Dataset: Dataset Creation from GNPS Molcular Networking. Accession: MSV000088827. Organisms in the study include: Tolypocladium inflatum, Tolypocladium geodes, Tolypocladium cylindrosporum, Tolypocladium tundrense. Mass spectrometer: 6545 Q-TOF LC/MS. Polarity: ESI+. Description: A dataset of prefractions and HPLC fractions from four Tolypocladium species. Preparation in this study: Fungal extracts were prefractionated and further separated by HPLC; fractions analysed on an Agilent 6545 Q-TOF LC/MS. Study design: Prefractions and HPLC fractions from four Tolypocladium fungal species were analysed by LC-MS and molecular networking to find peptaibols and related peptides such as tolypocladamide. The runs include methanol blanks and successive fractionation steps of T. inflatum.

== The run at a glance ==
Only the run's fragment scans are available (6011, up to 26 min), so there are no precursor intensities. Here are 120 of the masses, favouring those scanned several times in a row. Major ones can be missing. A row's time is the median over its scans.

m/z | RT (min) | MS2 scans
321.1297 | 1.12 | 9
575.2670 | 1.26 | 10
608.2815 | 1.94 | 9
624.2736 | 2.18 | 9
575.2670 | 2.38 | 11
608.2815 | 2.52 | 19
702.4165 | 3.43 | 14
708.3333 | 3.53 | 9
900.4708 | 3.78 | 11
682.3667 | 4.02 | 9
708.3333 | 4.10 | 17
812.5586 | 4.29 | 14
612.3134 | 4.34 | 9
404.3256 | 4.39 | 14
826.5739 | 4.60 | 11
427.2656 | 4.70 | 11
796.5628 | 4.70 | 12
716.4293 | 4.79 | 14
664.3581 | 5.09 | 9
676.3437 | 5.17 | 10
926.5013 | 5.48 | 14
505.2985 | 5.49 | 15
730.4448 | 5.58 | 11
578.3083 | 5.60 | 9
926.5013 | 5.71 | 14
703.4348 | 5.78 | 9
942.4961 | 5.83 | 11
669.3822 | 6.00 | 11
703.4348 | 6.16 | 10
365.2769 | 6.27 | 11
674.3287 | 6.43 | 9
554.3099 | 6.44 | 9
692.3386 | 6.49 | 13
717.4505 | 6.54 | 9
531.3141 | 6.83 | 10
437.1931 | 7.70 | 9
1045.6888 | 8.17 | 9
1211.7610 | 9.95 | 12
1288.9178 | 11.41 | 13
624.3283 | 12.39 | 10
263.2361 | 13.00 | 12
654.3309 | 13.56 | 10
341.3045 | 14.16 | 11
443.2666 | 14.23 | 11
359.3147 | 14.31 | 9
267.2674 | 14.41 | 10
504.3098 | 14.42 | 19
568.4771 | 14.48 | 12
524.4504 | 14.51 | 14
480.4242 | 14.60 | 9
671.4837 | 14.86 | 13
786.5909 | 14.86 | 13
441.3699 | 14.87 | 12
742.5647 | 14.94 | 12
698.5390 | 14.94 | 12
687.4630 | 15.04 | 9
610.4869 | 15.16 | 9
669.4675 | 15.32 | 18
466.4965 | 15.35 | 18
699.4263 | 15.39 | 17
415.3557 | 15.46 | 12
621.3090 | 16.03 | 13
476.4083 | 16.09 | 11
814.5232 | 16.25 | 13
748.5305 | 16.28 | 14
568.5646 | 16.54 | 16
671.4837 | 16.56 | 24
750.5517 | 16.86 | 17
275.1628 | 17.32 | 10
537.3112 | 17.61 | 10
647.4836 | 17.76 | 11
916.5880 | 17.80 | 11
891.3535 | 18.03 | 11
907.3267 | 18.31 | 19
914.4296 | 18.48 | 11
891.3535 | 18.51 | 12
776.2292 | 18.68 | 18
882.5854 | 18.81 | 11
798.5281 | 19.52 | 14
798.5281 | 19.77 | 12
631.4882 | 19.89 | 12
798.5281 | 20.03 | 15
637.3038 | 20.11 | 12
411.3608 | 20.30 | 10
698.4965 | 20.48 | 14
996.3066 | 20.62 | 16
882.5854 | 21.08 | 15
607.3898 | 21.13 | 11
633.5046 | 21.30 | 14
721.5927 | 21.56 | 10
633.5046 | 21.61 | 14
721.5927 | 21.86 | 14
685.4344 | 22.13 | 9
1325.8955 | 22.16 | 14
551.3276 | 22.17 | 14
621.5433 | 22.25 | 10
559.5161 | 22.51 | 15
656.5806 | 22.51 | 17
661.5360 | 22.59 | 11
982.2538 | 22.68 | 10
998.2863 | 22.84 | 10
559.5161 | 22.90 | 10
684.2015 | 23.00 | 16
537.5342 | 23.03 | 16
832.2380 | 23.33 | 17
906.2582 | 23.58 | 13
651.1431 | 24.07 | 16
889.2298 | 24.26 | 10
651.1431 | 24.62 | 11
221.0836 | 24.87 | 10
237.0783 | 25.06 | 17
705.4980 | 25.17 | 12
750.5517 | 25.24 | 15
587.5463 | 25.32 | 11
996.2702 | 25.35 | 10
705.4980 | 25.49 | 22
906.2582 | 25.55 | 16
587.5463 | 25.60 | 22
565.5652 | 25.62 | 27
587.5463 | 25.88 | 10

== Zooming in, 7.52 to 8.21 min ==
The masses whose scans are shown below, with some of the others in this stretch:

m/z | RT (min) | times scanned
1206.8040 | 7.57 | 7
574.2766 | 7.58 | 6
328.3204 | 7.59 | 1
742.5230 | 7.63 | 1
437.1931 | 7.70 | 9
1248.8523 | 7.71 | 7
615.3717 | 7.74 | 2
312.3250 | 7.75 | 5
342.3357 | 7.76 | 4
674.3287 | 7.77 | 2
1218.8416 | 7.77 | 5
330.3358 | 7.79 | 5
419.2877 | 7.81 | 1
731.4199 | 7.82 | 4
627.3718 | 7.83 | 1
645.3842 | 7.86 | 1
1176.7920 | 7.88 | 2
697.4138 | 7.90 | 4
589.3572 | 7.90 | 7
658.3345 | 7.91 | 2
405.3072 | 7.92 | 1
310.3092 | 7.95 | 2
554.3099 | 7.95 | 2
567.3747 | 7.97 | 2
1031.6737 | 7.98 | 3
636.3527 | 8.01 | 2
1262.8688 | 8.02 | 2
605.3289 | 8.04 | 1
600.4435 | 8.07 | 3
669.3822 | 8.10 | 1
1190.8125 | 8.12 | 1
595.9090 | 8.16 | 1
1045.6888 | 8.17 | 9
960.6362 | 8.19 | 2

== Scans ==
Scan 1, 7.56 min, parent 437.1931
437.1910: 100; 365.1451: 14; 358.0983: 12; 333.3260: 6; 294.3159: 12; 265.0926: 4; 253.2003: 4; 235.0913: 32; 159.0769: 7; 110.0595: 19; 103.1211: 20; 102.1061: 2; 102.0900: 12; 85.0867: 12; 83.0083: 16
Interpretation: Tentative composition C24H30NaO6+. This scan alone may not settle the call. Much of the strong signal is not assigned to this ion.

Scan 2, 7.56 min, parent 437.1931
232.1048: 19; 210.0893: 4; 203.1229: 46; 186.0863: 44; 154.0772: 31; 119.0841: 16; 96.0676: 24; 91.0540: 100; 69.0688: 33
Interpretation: [M+Na]+ of C24H30O6; a weak lead is Dimethyldibenzylidene sorbitol, Cc1ccc(C2OC3COC(c4ccc(C)c(C)c4)OC3C(C(O)CO)O2)cc1C or something close to it. This scan alone may not settle the call.
Possible structures for C24H30O6 [M+Na]+ (probability):
- Dimethyldibenzylidene sorbitol, Cc1ccc(C2OC3COC(c4ccc(C)c(C)c4)OC3C(C(O)CO)O2)cc1C, p=19%
- CCc1ccc(C2OC3COC(c4ccc(CC)cc4)OC3C(C(O)CO)O2)cc1, p=13%
- none of these, p=68%
Peak formulas, by exact mass:
- 69.0688 = C5H9+
- 91.0540 = C7H7+
- 154.0772 = C12H10+•

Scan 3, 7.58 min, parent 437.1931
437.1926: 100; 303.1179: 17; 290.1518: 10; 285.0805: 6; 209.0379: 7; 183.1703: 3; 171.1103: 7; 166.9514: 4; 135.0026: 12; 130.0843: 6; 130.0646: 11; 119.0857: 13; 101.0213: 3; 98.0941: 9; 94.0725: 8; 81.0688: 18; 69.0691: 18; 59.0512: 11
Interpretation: Tentative composition C24H30NaO6+. This scan alone may not settle the call.

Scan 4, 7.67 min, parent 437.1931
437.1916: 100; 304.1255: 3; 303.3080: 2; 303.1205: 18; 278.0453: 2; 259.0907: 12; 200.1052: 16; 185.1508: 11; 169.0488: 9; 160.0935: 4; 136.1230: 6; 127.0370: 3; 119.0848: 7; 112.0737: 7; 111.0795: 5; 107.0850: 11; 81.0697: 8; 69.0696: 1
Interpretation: Tentative composition C24H30NaO6+. This scan alone may not settle the call.
Peak formulas, by exact mass:
- 69.0696 = C5H9+
- 81.0697 = C6H9+
- 107.0850 = C8H11+
- 111.0795 = C7H11O+
- 119.0848 = C9H11+
- 127.0370 = C4H8NaO3+
- 169.0488 = C8H9O4+
- 437.1916 = precursor

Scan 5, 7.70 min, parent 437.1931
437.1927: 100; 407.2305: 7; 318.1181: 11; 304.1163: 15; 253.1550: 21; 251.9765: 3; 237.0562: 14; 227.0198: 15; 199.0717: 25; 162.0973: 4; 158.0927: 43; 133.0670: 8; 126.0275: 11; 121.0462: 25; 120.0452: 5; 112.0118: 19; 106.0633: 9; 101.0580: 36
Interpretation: Tentative composition C24H30NaO6+. This scan alone may not settle the call.

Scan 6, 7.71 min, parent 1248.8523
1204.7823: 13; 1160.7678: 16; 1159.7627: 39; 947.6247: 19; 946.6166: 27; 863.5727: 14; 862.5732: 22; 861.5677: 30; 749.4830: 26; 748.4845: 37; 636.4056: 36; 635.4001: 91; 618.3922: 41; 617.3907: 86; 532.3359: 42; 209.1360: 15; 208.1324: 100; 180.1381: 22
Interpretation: Tentative composition C63H114N11O14+.
Possible structures for C63H113N11O14 [M+H]+ (probability):
- CC=CCC(C)C(O)C1C(=O)NC(CC)C(=O)N(C)C(CO)C(=O)N(C)C(CC(C)(C)O)C(=O)NC(C(C)C)C(=O)N(C)C(CC(C)C)C(=O)NC(C)C(=O)NC(C)C(=O)N(C)C(CC(C)C)C(=O)N(C)C(CC(C)C)C(=O)N(C)C(C(C)C)C(=O)N1C, p=19%
- none of these, p=81%
Peak formulas, by exact mass:
- 180.1381 = C11H18NO+
- 208.1324 = C12H18NO2+
- 1204.7823 = C60H106N11O14+ (C3H8 lost)

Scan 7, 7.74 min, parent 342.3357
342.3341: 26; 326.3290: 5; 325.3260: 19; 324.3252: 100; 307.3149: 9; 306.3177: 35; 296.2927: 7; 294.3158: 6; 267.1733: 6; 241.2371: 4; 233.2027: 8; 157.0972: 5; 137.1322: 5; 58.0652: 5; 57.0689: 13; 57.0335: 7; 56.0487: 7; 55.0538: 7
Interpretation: Ion formula C21H44NO2+; adduct and structure open.
Peak formulas, by exact mass:
- 55.0538 = C4H7+
- 56.0487 = C3H6N+
- 57.0335 = C3H5O+
- 57.0689 = C4H9+
- 58.0652 = C3H8N+
- 137.1322 = C10H17+
- 294.3158 = C20H40N+ (CH4O2 lost)
- 296.2927 = C19H38NO+ (C2H6O lost)
- 324.3252 = C21H42NO+ (H2O lost)
- 342.3341 = precursor

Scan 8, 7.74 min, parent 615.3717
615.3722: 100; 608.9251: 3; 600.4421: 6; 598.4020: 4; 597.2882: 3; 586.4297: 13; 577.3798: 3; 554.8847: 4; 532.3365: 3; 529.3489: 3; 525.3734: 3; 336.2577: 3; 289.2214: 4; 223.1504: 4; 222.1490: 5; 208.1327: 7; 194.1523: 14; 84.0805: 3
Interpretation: Low-mass fragments fit 84.0805 C5H10N+. Commonly read as 84.0805 (lysine or pipecolate immonium), though other structures fit. No confident formula. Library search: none.

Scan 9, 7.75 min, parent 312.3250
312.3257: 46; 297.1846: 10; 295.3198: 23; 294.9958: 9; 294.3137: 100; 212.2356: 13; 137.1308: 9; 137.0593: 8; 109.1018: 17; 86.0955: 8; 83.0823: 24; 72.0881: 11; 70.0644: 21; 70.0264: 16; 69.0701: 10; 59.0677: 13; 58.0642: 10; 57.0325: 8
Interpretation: C20H42NO+; most likely C20H41NO as [M+H]+. No structure assigned.
Peak formulas, by exact mass:
- 57.0325 = C3H5O+
- 58.0642 = C3H8N+
- 69.0701 = C5H9+
- 70.0644 = C4H8N+
- 86.0955 = C5H12N+
- 109.1018 = C8H13+
- 294.3137 = C20H40N+ (H2O lost)
- 312.3257 = precursor

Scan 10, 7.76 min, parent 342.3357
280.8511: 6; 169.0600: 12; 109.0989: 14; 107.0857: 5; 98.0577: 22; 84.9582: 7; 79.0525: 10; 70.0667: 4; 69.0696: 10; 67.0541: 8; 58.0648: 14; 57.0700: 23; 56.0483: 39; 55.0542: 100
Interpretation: Ion formula C21H44NO2+; adduct and structure open.
Peak formulas, by exact mass:
- 55.0542 = C4H7+
- 57.0700 = C4H9+
- 58.0648 = C3H8N+
- 67.0541 = C5H7+
- 69.0696 = C5H9+
- 107.0857 = C8H11+

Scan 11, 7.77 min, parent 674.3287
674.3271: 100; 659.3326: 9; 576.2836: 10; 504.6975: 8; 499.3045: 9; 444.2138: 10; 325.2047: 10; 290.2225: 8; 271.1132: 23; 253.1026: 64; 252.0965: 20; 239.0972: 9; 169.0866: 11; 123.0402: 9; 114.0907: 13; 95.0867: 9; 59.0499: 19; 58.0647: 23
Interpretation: Low-mass fragments fit 169.0866 C9H13O3+, 59.0499 C3H7O+, 58.0647 C3H8N+. No confident formula. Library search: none.

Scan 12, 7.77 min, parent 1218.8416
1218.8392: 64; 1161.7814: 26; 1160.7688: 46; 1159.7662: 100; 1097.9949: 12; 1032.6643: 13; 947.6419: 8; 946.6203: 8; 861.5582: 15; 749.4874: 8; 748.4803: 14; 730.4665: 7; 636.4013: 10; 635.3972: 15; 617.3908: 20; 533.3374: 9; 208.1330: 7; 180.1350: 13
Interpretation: C62H112N11O13+; most likely C62H111N11O13 as [M+H]+. No structure assigned. Likely class: Peptidomimetics. This scan alone may not settle the call.
Possible structures for C62H111N11O13 [M+H]+ (probability):
- Cyclosporin C, CC=CCC(C)C(O)C1C(=O)NC(C(C)O)C(=O)N(C)CC(=O)N(C)C(CC(C)C)C(=O)NC(C(C)C)C(=O)N(C)C(CC(C)C)C(=O)NC(C)C(=O)NC(C)C(=O)N(C)C(CC(C)C)C(=O)N(C)C(CC(C)C)C(=O)N(C)C(C(C)C)C(=O)N1C, p=24%
- [8'-Hydroxy-MeBmt]1-CsA, CCC1NC(=O)C(C(O)C(C)CC=CCO)N(C)C(=O)C(C(C)C)N(C)C(=O)C(CC(C)C)N(C)C(=O)C(CC(C)C)N(C)C(=O)C(C)NC(=O)C(C)NC(=O)C(CC(C)C)N(C)C(=O)C(C(C)C)NC(=O)C(CC(C)C)N(C)C(=O)CN(C)C1=O, p=6%
- CC=CCC(C)C(O)C1C(=O)NC(CC)C(=O)N(C)CC(=O)N(C)C(CC(C)C)C(=O)NC(C(C)C)C(=O)N(C)C(CC(C)C)C(=O)NC(C)C(=O)NC(C)C(=O)N(C)C(CC(C)C)C(=O)N(C)C(CC(C)C)C(=O)N(C)C(O)(C(C)C)C(=O)N1C, p=5%
- CC=CCC(C)C(O)C1C(=O)NC(CC)C(=O)N(C)CC(=O)N(C)C(CC(C)C)C(=O)NC(C(C)C)C(=O)N(C)C(CC(C)C)C(=O)NC(CO)C(=O)NC(C)C(=O)N(C)C(CC(C)C)C(=O)N(C)C(CC(C)C)C(=O)N(C)C(C(C)C)C(=O)N1C, p=5%
- CC=CCC(C)C(O)C1C(=O)NC(CC)C(=O)N(C)CC(=O)N(C)C(CC(C)C)C(=O)NC(C)(C(C)O)C(=O)N(C)C(CC(C)C)C(=O)NC(C)C(=O)NC(C)C(=O)N(C)C(CC(C)C)C(=O)N(C)C(CC(C)C)C(=O)N(C)C(C(C)C)C(=O)N1C, p=4%
- none of these, p=56%
Peak formulas, by exact mass:
- 180.1350 = C6H18N3O3+
- 208.1330 = C12H18NO2+
- 1159.7662 = C59H103N10O13+ (C3H9N lost)
- 1161.7814 = C59H105N10O13+ (C3H7N lost)
- 1218.8392 = precursor

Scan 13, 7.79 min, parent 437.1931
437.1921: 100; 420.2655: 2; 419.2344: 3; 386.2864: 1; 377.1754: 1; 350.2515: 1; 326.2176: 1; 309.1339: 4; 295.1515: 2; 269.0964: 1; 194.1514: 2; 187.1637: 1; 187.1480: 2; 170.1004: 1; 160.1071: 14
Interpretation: Tentative composition C24H30NaO6+. This scan alone may not settle the call.

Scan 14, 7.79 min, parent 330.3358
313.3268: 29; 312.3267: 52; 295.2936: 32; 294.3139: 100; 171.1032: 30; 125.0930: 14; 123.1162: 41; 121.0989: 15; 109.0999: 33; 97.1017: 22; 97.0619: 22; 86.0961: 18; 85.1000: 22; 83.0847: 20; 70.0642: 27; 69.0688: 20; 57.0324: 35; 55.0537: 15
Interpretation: Tentative composition C20H44NO2+.
Peak formulas, by exact mass:
- 55.0537 = C4H7+
- 69.0688 = C5H9+
- 70.0642 = C4H8N+
- 83.0847 = C6H11+
- 86.0961 = C5H12N+
- 97.1017 = C7H13+
- 123.1162 = C9H15+
- 294.3139 = C20H40N+ (2 H2O lost)
- 312.3267 = C20H42NO+ (H2O lost)

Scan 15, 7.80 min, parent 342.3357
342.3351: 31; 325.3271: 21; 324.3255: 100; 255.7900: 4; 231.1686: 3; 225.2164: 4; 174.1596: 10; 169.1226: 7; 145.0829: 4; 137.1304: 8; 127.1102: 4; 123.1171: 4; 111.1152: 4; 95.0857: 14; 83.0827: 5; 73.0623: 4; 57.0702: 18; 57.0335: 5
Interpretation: Ion formula C21H44NO2+; adduct and structure open.
Peak formulas, by exact mass:
- 57.0335 = C3H5O+
- 57.0702 = C4H9+
- 95.0857 = C7H11+
- 123.1171 = C9H15+
- 169.1226 = C10H17O2+
- 324.3255 = C21H42NO+ (H2O lost)
- 342.3351 = precursor

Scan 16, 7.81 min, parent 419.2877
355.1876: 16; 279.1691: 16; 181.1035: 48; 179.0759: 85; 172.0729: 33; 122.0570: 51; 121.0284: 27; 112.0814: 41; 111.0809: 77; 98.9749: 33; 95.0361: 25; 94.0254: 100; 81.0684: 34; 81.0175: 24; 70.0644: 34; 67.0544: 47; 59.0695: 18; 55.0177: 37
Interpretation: Low-mass fragments fit 111.0809 C7H11O+, 70.0644 C4H8N+, 67.0544 C5H7+, 55.0177 C3H3O+. Commonly read as 70.0644 (proline immonium), though other structures fit. No confident formula. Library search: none.

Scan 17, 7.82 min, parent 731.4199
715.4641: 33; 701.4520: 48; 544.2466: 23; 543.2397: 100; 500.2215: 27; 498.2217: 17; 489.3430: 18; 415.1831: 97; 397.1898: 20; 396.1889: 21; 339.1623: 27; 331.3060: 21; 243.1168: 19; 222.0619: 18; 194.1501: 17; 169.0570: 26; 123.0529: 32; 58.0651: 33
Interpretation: Low-mass fragments fit 58.0651 C3H8N+. No confident formula. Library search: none.

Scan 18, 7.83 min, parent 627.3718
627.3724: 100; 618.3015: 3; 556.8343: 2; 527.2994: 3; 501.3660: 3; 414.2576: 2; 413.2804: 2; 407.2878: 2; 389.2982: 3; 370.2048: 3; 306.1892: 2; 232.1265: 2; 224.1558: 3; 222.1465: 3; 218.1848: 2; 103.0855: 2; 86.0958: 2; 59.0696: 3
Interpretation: Low-mass fragments fit 103.0855 C4H11N2O+, 86.0958 C5H12N+. Commonly read as 86.0958 (leucine or isoleucine immonium), though other structures fit. No confident formula. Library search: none.

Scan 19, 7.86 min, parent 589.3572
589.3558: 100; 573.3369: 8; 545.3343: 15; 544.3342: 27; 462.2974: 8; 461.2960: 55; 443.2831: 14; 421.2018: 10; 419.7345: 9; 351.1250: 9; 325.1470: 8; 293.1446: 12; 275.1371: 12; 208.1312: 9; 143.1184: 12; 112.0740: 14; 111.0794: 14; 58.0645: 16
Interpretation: C29H50N4NaO7+; most likely C29H50N4O7 as [M+Na]+. No structure assigned. This scan alone may not settle the call.
Peak formulas, by exact mass:
- 58.0645 = C3H8N+
- 111.0794 = C7H11O+
- 143.1184 = C7H15N2O+
- 208.1312 = C10H19NNaO2+
- 325.1470 = C12H22N4NaO5+
- 351.1250 = C13H20N4NaO6+
- 544.3342 = C28H47N3NaO6+ (CH3NO lost)
- 573.3369 = C29H48N3NaO7+•
- 589.3558 = precursor

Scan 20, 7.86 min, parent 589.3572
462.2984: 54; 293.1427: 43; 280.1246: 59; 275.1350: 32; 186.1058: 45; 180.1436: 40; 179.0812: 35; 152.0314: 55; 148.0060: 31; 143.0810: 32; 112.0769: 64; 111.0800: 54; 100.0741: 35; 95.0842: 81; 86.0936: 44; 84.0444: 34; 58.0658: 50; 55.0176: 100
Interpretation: C29H50N4NaO7+; most likely C29H50N4O7 as [M+Na]+. No structure assigned. This scan alone may not settle the call.
Peak formulas, by exact mass:
- 55.0176 = C3H3O+
- 58.0658 = C3H8N+
- 84.0444 = C4H6NO+
- 111.0800 = C7H11O+
- 143.0810 = C6H11N2O2+
- 152.0314 = C5H7NNaO3+
- 179.0812 = C9H11N2O2+
- 293.1427 = C8H22N4NaO6+

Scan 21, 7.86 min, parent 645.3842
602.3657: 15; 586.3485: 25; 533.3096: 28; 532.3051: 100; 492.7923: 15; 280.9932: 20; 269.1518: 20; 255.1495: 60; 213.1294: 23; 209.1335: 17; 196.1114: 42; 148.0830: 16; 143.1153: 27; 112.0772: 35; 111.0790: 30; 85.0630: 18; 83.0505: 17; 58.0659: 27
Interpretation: Low-mass fragments fit 58.0659 C3H8N+. No confident formula. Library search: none.

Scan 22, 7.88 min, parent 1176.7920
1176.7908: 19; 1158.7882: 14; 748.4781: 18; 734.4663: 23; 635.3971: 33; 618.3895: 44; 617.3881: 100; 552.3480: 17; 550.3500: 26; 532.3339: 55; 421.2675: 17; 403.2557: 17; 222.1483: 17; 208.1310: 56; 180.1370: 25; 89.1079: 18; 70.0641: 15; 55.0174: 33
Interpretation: Low-mass fragments fit 89.1079 C4H13N2+, 70.0641 C4H8N+, 55.0174 C3H3O+. Commonly read as 70.0641 (proline immonium), though other structures fit. No confident formula. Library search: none.

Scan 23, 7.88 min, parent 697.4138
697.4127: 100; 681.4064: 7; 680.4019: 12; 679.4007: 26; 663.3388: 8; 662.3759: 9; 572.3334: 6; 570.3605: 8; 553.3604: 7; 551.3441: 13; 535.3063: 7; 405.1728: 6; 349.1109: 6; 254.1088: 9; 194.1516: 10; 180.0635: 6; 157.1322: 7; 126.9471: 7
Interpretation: Precursor loses H2O to 679.4007, H2O + NH3 to 662.3759. No confident formula. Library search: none.

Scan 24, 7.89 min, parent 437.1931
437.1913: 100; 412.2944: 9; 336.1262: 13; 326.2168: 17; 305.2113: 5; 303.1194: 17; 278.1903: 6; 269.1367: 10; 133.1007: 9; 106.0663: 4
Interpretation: Tentative composition C24H30NaO6+. This scan alone may not settle the call.

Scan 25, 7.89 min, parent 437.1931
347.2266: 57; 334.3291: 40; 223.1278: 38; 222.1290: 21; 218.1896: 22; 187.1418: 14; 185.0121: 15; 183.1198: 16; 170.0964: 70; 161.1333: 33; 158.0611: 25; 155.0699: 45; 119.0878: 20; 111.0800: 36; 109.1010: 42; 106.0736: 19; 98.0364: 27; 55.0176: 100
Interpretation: Low-mass fragments fit 170.0964 C12H12N+, 109.1010 C8H13+, 55.0176 C3H3O+. No confident formula. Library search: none.

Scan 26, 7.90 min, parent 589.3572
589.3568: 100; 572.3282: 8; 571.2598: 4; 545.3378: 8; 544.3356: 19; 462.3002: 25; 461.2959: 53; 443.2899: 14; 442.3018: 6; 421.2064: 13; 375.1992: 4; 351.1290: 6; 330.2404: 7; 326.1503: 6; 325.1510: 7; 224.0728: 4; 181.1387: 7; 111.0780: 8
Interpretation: C29H50N4NaO7+; most likely C29H50N4O7 as [M+Na]+. No structure assigned.
Peak formulas, by exact mass:
- 111.0780 = C5H12NaO+
- 326.1503 = C18H23NaO4+•
- 375.1992 = C17H28N4NaO4+
- 442.3018 = C24H41N3NaO3+ (C5H9NO4 lost)
- 544.3356 = C28H47N3NaO6+ (CH3NO lost)
- 572.3282 = C29H47N3NaO7+ (NH3 lost)
- 589.3568 = precursor

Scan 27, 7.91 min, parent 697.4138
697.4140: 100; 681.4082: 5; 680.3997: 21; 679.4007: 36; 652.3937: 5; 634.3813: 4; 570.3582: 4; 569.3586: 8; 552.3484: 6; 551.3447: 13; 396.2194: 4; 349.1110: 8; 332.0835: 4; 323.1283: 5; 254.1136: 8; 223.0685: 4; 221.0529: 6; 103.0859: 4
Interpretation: Precursor loses H2O to 679.4007, CH3NO to 652.3937. Low-mass fragments fit 103.0859 C4H11N2O+. No confident formula. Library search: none.

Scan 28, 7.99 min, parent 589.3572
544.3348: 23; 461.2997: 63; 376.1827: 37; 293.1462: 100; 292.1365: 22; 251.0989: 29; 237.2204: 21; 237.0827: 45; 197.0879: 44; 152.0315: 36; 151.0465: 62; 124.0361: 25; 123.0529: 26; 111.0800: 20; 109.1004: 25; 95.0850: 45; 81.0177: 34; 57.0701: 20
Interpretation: C29H50N4NaO7+; most likely C29H50N4O7 as [M+Na]+. No structure assigned. This scan alone may not settle the call.
Peak formulas, by exact mass:
- 57.0701 = C4H9+
- 95.0850 = C7H11+
- 109.1004 = C8H13+
- 111.0800 = C7H11O+
- 123.0529 = C4H8N2NaO+
- 152.0315 = C5H7NNaO3+
- 197.0879 = C4H13N4O5+
- 237.2204 = C16H29O+
- 292.1365 = C10H23NNaO7+
- 376.1827 = C17H27N3NaO5+
- 544.3348 = C28H47N3NaO6+ (CH3NO lost)

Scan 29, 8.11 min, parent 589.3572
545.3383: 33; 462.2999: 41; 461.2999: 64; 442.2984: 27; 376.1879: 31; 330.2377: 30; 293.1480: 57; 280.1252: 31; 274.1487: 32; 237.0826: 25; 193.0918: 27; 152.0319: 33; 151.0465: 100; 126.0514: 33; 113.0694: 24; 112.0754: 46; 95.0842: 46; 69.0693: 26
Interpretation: Low-mass fragments fit 69.0693 C5H9+. No confident formula. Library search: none.

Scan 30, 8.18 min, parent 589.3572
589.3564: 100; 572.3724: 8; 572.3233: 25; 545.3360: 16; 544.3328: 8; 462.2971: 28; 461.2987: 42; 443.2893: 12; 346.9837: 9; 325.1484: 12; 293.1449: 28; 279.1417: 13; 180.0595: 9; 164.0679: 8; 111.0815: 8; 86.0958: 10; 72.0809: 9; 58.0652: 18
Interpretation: Low-mass fragments fit 86.0958 C5H12N+, 72.0809 C4H10N+, 58.0652 C3H8N+. Commonly read as 86.0958 (leucine or isoleucine immonium), though other structures fit. No confident formula. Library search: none.

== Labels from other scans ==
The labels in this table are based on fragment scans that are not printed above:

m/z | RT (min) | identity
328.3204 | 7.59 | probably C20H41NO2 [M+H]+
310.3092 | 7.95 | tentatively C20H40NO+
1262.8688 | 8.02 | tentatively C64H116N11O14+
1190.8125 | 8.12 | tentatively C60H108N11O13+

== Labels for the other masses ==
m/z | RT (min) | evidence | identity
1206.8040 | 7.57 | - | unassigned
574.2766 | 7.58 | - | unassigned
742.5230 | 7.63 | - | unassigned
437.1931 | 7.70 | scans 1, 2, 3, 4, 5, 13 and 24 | tentatively Dimethyldibenzylidene sorbitol or an isomer, C24H30O6 [M+Na]+
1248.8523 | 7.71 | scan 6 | tentatively C63H114N11O14+
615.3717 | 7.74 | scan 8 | unassigned
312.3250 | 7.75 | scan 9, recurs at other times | probably C20H41NO [M+H]+ (perhaps background, or a peak's tail)
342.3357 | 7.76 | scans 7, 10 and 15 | C21H44NO2+
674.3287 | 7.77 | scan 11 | unassigned
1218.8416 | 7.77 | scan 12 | probably C62H111N11O13 [M+H]+
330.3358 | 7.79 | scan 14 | tentatively C20H44NO2+
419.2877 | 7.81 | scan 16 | unassigned
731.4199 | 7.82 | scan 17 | unassigned
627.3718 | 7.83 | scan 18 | unassigned
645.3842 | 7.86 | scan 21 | unassigned
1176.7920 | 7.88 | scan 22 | unassigned
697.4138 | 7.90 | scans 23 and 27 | unassigned
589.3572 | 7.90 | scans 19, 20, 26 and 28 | probably C29H50N4O7 [M+Na]+
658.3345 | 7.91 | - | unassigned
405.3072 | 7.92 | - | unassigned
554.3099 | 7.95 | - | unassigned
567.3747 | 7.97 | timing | probably [M+H]+ of the molecule that gives 589.3572 (C29H50N4O7)
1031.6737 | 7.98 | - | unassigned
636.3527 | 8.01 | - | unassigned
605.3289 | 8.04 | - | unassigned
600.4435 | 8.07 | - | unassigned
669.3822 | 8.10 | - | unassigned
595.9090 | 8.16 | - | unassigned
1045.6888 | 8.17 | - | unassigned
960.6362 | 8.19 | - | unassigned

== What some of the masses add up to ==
- At 7.90 min, 2 masses probably come from one molecule, C29H50N4O7: 589.3572 [M+Na]+ and 567.3747 [M+H]+.